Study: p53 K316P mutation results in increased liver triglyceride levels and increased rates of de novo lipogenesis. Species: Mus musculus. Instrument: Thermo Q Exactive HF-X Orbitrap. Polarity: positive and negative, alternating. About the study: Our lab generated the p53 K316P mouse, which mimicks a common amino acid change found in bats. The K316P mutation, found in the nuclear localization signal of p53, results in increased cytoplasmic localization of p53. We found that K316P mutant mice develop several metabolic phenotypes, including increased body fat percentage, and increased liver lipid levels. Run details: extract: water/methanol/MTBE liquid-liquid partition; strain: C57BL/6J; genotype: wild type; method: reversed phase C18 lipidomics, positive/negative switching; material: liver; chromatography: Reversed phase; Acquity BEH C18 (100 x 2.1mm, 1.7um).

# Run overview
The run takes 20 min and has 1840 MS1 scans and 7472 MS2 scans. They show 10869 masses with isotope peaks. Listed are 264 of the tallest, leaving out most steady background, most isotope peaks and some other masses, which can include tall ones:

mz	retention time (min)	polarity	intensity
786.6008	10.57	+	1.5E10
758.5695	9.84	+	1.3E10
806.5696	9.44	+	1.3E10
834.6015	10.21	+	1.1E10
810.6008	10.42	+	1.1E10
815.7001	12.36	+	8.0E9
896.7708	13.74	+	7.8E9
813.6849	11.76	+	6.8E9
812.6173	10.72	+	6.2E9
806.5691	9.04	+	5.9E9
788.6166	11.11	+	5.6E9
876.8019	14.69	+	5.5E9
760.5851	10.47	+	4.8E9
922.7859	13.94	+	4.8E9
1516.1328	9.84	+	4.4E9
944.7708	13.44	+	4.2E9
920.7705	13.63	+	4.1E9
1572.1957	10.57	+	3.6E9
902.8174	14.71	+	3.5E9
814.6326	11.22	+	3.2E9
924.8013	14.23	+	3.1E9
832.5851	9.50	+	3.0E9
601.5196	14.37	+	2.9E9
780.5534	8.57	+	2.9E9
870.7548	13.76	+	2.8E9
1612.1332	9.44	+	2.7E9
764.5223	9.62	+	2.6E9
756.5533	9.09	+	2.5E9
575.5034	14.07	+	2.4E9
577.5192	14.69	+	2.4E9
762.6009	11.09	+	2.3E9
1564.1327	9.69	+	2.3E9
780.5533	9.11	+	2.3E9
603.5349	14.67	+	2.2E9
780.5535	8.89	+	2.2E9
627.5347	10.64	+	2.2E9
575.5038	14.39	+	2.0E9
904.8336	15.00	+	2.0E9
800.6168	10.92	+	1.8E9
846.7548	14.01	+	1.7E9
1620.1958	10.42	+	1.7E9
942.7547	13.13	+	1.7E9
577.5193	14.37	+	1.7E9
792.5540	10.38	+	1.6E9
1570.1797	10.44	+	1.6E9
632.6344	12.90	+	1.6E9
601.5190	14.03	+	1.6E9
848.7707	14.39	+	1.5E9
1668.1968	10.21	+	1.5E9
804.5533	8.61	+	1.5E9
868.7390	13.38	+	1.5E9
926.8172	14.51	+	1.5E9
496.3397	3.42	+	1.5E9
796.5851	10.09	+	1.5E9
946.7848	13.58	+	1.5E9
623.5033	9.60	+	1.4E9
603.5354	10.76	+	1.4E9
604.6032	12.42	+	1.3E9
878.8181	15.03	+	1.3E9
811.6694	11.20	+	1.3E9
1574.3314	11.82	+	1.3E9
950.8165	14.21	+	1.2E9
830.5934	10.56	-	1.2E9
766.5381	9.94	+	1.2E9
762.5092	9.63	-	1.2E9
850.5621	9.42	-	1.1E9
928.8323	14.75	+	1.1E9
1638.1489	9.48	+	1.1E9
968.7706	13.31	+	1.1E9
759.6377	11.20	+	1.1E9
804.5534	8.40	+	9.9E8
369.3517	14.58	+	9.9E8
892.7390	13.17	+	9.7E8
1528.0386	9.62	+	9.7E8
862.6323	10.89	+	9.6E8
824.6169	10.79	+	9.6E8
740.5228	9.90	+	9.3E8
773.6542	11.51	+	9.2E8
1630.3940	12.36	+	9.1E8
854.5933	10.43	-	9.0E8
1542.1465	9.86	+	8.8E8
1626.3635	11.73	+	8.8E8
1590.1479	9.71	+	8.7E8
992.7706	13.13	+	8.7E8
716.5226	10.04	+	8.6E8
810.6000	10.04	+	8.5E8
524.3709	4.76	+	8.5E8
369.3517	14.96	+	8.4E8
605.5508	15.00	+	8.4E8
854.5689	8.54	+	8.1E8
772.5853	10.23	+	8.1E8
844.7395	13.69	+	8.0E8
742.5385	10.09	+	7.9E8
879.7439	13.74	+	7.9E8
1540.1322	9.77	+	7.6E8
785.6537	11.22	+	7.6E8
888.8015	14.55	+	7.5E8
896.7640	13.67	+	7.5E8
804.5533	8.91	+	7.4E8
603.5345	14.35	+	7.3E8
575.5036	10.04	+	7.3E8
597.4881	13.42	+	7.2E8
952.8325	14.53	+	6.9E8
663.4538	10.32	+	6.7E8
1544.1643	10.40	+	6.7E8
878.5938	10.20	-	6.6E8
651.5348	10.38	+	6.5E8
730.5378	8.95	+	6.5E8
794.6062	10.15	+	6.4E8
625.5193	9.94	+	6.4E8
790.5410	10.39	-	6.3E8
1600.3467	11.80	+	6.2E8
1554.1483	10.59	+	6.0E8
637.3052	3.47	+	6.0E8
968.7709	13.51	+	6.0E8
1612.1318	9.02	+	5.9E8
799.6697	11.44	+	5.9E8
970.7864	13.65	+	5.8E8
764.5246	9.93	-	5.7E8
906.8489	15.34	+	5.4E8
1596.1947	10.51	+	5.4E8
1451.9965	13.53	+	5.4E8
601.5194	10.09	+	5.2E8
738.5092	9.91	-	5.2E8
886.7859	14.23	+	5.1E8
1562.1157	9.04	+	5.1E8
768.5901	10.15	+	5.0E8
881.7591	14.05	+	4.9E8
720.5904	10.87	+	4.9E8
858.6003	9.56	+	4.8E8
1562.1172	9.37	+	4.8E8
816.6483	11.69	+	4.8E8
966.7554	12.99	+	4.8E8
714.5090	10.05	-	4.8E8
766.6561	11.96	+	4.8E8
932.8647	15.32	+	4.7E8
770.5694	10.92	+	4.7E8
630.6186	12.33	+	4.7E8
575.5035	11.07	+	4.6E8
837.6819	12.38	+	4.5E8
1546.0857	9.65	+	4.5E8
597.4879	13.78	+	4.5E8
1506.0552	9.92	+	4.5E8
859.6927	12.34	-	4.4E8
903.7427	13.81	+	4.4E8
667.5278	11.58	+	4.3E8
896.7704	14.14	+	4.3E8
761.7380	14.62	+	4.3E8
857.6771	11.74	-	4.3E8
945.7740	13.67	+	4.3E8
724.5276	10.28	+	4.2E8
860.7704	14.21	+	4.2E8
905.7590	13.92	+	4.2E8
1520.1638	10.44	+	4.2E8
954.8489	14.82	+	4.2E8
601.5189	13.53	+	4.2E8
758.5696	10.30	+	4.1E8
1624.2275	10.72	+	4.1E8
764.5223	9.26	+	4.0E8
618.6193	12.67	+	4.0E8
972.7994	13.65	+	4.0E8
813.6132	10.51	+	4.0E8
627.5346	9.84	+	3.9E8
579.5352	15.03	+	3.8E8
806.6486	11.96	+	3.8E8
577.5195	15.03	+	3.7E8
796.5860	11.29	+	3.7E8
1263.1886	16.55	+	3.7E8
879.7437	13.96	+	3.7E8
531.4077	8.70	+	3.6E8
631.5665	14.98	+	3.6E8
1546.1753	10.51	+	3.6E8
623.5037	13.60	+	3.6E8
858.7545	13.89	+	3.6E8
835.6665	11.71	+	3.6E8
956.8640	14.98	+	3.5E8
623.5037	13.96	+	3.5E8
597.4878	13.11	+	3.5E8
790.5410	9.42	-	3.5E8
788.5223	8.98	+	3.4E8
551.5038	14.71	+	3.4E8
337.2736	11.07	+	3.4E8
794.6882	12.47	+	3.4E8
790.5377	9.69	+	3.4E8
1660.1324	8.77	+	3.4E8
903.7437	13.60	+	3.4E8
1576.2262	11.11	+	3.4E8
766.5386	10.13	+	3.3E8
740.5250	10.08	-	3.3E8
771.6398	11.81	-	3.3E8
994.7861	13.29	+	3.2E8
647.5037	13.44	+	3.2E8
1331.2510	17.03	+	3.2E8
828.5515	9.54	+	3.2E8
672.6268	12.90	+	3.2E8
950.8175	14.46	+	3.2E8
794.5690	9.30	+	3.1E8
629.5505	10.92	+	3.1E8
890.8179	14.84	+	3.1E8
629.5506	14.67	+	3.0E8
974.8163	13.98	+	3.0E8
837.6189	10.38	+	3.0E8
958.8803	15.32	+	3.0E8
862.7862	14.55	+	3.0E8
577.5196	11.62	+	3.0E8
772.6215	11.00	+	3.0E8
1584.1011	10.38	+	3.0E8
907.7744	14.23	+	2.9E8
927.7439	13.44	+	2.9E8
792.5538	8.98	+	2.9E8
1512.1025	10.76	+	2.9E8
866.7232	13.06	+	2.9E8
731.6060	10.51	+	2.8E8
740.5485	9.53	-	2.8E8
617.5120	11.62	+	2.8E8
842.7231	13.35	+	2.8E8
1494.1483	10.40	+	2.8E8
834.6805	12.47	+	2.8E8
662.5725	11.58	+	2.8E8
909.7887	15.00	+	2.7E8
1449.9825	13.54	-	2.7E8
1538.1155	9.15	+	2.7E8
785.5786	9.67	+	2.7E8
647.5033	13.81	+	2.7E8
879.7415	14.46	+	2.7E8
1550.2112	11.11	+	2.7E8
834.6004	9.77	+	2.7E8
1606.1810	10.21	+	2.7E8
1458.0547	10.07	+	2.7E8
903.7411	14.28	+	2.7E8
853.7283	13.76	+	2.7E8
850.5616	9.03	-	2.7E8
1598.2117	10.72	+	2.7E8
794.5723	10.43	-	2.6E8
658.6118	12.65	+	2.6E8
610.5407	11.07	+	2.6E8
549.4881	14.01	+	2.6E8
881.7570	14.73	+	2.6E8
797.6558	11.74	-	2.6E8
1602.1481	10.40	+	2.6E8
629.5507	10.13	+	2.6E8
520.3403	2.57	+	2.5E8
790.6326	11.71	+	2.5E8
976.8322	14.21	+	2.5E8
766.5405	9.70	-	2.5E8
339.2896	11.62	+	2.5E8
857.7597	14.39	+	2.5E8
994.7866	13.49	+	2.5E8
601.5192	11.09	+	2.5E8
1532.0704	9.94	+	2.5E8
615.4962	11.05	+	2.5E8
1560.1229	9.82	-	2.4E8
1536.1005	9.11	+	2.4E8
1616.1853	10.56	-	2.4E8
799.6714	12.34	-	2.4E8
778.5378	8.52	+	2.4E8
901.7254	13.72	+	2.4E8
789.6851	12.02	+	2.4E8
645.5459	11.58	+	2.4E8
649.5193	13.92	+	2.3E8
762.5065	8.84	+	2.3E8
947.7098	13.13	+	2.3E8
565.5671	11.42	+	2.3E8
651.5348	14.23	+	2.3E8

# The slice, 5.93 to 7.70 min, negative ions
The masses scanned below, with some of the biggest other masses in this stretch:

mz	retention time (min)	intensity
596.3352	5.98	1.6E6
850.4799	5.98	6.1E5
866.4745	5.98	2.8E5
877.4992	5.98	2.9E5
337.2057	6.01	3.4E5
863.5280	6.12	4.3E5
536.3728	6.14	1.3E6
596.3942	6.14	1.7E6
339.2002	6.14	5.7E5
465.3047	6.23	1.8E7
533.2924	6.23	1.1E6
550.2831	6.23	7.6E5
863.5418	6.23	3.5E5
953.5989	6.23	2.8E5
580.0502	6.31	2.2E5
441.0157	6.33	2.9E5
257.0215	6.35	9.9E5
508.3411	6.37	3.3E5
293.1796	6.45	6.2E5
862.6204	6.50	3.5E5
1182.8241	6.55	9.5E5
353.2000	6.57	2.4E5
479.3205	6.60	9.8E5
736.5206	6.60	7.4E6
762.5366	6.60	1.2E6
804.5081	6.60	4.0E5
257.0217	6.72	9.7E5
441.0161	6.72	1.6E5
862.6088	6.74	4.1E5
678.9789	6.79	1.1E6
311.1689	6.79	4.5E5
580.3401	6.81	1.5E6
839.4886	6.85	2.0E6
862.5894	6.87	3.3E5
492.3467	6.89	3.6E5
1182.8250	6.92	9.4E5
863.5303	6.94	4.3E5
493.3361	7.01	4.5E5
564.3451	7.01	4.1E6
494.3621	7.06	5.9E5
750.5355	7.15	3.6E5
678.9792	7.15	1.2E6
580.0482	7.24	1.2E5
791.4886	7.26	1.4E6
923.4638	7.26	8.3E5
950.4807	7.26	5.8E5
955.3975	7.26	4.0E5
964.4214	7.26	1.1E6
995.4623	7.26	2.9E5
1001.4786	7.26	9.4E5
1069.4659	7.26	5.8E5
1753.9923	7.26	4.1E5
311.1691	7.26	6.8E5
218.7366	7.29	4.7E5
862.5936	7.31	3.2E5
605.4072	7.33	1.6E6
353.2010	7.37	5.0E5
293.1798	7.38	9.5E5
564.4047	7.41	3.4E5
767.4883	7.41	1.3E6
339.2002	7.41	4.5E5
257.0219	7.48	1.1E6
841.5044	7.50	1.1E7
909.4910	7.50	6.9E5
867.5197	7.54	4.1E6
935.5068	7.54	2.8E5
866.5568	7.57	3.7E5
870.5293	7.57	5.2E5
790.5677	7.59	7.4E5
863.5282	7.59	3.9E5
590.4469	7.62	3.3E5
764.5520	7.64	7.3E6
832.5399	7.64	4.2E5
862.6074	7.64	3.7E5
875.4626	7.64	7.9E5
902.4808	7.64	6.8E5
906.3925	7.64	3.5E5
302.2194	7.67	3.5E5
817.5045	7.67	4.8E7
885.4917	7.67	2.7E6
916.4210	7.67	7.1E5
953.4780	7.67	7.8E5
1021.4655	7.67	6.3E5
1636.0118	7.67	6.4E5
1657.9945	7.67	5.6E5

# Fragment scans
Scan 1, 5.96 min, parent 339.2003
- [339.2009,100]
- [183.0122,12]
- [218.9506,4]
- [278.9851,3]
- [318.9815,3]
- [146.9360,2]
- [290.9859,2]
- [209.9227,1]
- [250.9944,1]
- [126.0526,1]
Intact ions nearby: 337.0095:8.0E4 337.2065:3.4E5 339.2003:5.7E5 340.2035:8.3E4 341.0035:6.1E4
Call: C19H31O3S-; most likely C19H32O3S as [M-H]-. No structure assigned.

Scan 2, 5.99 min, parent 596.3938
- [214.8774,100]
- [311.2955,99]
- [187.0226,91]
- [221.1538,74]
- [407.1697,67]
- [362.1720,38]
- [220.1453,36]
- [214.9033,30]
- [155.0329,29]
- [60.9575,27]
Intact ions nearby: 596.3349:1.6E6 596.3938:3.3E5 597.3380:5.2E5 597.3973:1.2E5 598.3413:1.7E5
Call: Tentative composition C29H59NO9P-. The spectrum may be mixed.

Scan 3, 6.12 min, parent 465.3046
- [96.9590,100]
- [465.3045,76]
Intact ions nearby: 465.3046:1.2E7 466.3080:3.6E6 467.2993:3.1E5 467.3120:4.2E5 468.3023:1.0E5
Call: C27H45O4S-; most likely C27H46O4S as [M-H]-. No structure assigned.

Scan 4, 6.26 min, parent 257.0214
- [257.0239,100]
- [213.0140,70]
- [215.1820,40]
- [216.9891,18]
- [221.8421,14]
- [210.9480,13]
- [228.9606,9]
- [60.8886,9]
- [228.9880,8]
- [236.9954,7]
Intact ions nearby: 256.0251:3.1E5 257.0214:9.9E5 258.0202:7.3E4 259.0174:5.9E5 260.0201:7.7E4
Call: Likely nickel adduct ion: NiC6H16N2O3Cl-. A better scan would help confirm this. Confidence 0.71.

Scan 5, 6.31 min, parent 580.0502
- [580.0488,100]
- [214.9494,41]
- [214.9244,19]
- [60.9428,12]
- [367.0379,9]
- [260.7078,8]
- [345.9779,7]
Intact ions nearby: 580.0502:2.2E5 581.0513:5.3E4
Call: Likely inorganic or metal-containing ion. Confidence 0.80.

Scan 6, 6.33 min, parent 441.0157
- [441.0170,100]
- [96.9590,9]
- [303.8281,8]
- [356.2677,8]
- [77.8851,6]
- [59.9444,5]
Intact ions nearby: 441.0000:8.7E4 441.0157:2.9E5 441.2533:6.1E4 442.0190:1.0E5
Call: Likely inorganic or metal-containing ion. Confidence 0.65.

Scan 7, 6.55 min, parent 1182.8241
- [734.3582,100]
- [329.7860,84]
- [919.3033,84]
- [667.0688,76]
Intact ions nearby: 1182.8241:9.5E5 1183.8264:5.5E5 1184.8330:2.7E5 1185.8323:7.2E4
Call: Tentative composition C62H108N11O11-. Another ion of the same compound would help confirm this. Some main peaks are unassigned, so the spectrum may be mixed.

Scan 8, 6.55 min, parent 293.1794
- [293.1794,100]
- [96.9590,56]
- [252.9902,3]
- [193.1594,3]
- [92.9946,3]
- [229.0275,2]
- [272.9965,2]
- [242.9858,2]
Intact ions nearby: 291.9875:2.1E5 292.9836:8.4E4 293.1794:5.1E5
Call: C14H29O4S-; most likely C14H30O4S as [M-H]-. No structure assigned.

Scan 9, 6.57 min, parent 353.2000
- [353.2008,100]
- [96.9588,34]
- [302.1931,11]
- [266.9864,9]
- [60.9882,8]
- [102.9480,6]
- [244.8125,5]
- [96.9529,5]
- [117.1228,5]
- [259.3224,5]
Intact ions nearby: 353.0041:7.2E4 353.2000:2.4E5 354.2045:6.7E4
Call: Tentative composition C16H33O6S-. Another ion of the same compound would help confirm this.

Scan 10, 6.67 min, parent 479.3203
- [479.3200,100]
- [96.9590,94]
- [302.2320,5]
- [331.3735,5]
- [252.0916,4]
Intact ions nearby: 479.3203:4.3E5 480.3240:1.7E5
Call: Tentative composition C28H47O4S-.

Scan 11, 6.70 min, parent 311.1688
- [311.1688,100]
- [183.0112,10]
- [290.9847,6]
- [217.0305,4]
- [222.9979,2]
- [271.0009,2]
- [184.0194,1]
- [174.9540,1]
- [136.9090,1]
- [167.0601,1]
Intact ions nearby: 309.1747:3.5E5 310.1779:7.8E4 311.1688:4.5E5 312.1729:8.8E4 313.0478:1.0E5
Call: C17H27O3S-; most likely C17H28O3S as [M-H]-. No structure assigned.

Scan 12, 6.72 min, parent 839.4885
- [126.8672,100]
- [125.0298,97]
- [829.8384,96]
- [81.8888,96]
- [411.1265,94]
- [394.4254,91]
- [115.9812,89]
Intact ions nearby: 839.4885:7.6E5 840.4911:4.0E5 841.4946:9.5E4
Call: Composition C48H72O10P-; not identified further. A better scan would help confirm this. Some main peaks are unassigned, so the spectrum may be mixed.

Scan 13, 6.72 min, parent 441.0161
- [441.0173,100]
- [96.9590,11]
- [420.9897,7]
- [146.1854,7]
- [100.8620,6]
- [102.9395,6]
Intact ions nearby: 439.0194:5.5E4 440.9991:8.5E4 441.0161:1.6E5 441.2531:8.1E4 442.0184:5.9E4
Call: Likely inorganic or metal-containing ion. Confidence 0.65. The spectrum may be mixed.

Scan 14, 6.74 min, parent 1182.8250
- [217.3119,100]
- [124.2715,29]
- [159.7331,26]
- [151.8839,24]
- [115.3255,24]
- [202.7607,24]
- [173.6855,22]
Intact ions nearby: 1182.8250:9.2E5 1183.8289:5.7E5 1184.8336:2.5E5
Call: Tentative composition C62H108N11O11-. Another ion of the same compound would help confirm this. Some main peaks are unassigned, so the spectrum may be mixed.

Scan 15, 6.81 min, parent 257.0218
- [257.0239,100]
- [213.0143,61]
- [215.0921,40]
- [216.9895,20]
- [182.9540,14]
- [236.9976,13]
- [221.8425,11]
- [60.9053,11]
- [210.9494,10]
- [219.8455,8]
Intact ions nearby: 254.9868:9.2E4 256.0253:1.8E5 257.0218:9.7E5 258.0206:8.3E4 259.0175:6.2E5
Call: Likely nickel adduct ion: NiC6H16N2O3Cl-. A better scan would help confirm this. Confidence 0.71.

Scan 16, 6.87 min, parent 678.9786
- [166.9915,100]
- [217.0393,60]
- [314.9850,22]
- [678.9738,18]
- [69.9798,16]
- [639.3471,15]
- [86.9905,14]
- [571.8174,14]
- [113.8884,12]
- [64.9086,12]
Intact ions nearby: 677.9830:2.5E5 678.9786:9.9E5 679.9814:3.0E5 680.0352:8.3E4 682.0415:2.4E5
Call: Likely inorganic or metal-containing ion. A better scan would help confirm this. Confidence 0.78.

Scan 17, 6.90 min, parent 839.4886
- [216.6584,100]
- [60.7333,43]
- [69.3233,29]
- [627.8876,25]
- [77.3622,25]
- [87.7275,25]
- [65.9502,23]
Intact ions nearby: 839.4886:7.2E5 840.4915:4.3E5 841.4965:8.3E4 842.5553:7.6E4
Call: Composition C48H72O10P-; not identified further. A better scan would help confirm this. Some main peaks are unassigned, so the spectrum may be mixed.

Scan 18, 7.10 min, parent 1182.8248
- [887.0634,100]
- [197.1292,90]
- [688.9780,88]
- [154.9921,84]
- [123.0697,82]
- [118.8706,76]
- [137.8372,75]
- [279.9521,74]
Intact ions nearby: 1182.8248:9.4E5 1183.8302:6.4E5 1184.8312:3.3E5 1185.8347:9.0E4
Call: Tentative composition C62H108N11O11-. Another ion of the same compound would help confirm this. Some main peaks are unassigned, so the spectrum may be mixed.

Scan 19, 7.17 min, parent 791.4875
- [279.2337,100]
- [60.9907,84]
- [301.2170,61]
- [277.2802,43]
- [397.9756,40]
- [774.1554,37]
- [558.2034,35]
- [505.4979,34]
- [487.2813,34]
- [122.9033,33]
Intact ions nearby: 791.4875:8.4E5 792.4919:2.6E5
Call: Tentative composition C44H72O10P-.

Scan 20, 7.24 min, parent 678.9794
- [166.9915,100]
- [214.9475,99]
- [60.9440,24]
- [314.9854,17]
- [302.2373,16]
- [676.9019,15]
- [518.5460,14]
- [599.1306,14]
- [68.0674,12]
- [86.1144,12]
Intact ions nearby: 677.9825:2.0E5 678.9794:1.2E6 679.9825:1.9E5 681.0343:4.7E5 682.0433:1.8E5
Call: Likely inorganic or metal-containing ion. Confidence 0.80.

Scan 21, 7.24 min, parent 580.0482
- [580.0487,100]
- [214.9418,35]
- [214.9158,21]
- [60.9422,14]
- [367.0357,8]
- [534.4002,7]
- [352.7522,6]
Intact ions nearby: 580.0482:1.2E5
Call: Likely inorganic or metal-containing ion. Confidence 0.80.

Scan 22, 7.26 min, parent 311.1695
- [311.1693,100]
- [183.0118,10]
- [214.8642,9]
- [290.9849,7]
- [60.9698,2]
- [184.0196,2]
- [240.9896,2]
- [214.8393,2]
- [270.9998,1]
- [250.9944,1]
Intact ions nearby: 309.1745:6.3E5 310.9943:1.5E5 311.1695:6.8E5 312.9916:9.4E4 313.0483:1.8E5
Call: C17H27O3S-; most likely C17H28O3S as [M-H]-. No structure assigned.

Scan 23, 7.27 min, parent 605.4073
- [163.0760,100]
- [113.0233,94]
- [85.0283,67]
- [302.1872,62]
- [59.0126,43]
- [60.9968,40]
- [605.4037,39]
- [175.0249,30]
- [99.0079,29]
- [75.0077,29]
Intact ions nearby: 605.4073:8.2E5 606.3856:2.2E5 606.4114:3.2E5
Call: Composition C35H57O8-; not identified further. A better scan would help confirm this.

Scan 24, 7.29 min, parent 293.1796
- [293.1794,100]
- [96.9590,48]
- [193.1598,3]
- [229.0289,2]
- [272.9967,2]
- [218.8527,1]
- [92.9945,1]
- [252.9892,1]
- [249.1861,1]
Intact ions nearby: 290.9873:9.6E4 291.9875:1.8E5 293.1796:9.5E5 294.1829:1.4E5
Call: C14H29O4S-; most likely C14H30O4S as [M-H]-. No structure assigned.

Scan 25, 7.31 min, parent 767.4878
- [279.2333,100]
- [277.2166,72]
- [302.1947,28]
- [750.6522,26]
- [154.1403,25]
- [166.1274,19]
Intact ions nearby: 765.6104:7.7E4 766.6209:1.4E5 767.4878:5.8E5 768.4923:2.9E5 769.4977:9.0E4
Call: C42H72O10P-; most likely C42H73O10P as [M-H]-. No structure assigned.

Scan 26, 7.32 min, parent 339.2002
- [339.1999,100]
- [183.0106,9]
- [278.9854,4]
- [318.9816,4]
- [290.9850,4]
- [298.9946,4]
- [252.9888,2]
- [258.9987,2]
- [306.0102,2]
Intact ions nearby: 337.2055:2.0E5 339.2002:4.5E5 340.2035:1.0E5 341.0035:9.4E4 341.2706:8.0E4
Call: C19H31O3S-; most likely C19H32O3S as [M-H]-. No structure assigned.

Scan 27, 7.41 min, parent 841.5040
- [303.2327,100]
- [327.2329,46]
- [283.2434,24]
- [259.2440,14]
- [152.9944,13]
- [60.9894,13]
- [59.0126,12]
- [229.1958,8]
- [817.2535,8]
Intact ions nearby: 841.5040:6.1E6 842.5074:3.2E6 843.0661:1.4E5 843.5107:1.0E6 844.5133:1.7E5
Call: Composition C48H74O10P-; not identified further.

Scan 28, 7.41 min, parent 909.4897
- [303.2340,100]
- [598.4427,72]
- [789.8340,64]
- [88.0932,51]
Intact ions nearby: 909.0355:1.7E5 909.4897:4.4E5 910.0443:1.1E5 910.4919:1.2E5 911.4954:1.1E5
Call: Tentative composition C49H75NaO12P-.
Peak assignments: 303.2340 C20H31O2-

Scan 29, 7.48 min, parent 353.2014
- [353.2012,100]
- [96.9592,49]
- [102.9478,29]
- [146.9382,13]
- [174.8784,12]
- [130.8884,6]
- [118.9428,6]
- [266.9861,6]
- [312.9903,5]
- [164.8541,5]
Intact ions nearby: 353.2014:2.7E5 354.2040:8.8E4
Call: Tentative composition C16H33O6S-. Another ion of the same compound would help confirm this.

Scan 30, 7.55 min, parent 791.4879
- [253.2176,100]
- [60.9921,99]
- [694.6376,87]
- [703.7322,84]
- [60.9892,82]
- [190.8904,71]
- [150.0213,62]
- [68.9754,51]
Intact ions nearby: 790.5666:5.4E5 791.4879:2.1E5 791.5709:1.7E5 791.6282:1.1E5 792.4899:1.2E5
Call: Tentative composition C44H72O10P-. Some main peaks are unassigned, so the spectrum may be mixed. The spectrum may be mixed.

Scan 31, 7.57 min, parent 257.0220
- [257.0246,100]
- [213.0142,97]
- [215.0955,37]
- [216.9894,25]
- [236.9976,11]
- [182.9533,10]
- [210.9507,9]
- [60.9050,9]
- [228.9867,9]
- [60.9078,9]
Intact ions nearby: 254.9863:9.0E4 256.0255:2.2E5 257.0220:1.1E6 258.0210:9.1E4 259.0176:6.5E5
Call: Likely nickel adduct ion: NiC6H16N2O3Cl-. A better scan would help confirm this. Confidence 0.71.

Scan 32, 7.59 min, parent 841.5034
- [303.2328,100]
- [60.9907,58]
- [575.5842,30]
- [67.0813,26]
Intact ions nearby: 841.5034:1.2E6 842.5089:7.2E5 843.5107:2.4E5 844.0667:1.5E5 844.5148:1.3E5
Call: Tentative composition C48H74O10P-. Some main peaks are unassigned, so the spectrum may be mixed.

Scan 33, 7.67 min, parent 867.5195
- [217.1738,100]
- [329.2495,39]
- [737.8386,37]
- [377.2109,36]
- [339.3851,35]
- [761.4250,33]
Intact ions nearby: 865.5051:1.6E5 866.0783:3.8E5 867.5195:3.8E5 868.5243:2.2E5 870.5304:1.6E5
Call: Composition C50H76O10P-; not identified further. Confidence 0.92. Class: Glycerophospholipids. A better scan would help confirm this.
Peak assignments: 329.2495 C22H33O2- | 377.2109 C18H34O6P-

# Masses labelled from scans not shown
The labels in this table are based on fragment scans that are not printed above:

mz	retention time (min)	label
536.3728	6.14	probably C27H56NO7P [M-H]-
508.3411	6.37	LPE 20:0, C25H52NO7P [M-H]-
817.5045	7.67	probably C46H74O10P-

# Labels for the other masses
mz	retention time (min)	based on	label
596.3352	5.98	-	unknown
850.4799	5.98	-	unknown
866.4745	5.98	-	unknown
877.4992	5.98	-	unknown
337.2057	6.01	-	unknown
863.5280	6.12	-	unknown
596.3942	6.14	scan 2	tentatively C29H59NO9P- (the spectrum may be mixed)
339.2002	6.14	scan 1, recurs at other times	probably C19H32O3S [M-H]- (perhaps background, or a peak's tail)
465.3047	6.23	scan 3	probably C27H46O4S [M-H]-
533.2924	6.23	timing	probably [M-H+HCOONa]- of the molecule that gives 465.3047 (C27H46O4S)
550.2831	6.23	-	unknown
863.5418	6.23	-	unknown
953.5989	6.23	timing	probably [2M+Na-2H]- of the molecule that gives 465.3047 (C27H46O4S)
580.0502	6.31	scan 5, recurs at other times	probably an inorganic or metal-containing ion (perhaps background, or a peak's tail)
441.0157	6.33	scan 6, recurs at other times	probably an inorganic or metal-containing ion (perhaps background, or a peak's tail)
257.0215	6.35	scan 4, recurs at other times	probably a nickel adduct ion (perhaps background, or a peak's tail)
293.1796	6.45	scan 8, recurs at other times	probably C14H30O4S [M-H]- (perhaps background, or a peak's tail)
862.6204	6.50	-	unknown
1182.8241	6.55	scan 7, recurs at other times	tentatively C62H108N11O11- (the spectrum may be mixed) (perhaps background, or a peak's tail)
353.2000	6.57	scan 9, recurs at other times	tentatively C16H33O6S- (perhaps background, or a peak's tail)
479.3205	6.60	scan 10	tentatively C28H47O4S-
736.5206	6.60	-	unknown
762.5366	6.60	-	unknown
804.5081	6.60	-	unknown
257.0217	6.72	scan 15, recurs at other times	probably a nickel adduct ion (perhaps background, or a peak's tail)
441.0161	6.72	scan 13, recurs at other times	probably an inorganic or metal-containing ion (perhaps background, or a peak's tail)
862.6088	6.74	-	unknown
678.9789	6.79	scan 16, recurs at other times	probably an inorganic or metal-containing ion (perhaps background, or a peak's tail)
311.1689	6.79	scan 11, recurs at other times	probably C17H28O3S [M-H]- (perhaps background, or a peak's tail)
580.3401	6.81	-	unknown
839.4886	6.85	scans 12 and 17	probably C48H72O10P- (the spectrum may be mixed)
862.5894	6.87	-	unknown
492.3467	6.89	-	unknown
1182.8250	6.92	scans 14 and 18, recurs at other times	tentatively C62H108N11O11- (the spectrum may be mixed) (perhaps background, or a peak's tail)
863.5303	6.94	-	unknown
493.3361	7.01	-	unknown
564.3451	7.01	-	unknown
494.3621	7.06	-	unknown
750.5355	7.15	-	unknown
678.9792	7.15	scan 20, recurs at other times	probably an inorganic or metal-containing ion (perhaps background, or a peak's tail)
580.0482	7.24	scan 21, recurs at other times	probably an inorganic or metal-containing ion (perhaps background, or a peak's tail)
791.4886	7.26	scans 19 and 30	tentatively C44H72O10P-
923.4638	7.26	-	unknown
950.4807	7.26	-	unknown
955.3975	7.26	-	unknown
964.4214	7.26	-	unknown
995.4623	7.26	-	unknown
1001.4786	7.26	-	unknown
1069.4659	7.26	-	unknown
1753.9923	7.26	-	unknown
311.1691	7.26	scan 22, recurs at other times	probably C17H28O3S [M-H]- (perhaps background, or a peak's tail)
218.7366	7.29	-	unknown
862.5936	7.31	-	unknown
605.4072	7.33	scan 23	probably C35H57O8-
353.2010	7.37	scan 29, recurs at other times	tentatively C16H33O6S- (perhaps background, or a peak's tail)
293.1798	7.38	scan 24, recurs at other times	probably C14H30O4S [M-H]- (perhaps background, or a peak's tail)
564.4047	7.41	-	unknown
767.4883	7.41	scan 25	probably C42H73O10P [M-H]-
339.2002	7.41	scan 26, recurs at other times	probably C19H32O3S [M-H]- (perhaps background, or a peak's tail)
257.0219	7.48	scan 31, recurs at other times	probably a nickel adduct ion (perhaps background, or a peak's tail)
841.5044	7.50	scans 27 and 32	probably C48H74O10P-
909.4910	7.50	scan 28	tentatively C49H75NaO12P-
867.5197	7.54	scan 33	probably C50H76O10P-
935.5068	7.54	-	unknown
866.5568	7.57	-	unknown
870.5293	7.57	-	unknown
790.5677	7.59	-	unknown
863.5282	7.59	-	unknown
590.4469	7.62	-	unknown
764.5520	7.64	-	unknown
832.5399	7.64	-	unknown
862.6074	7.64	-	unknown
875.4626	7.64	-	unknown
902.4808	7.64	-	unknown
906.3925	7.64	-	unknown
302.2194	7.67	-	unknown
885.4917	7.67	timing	probably [M-H+HCOONa]- of the molecule that gives 817.5045 (C46H75O10P)
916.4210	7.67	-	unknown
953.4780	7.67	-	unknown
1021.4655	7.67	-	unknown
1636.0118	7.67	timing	probably [2M-H]- of the molecule that gives 817.5045 (C46H75O10P)
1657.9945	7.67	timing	probably [2M+Na-2H]- of the molecule that gives 817.5045 (C46H75O10P)

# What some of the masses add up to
- At 6.23 min, 3 masses probably come from one molecule, C27H46O4S: 465.3047 [M-H]-, 533.2924 [M-H+HCOONa]- and 953.5989 [2M+Na-2H]-.
- At 7.67 min, 4 masses probably come from one molecule, C46H75O10P: 817.5045 [M-H]-, 885.4917 [M-H+HCOONa]-, 1636.0118 [2M-H]- and 1657.9945 [2M+Na-2H]-.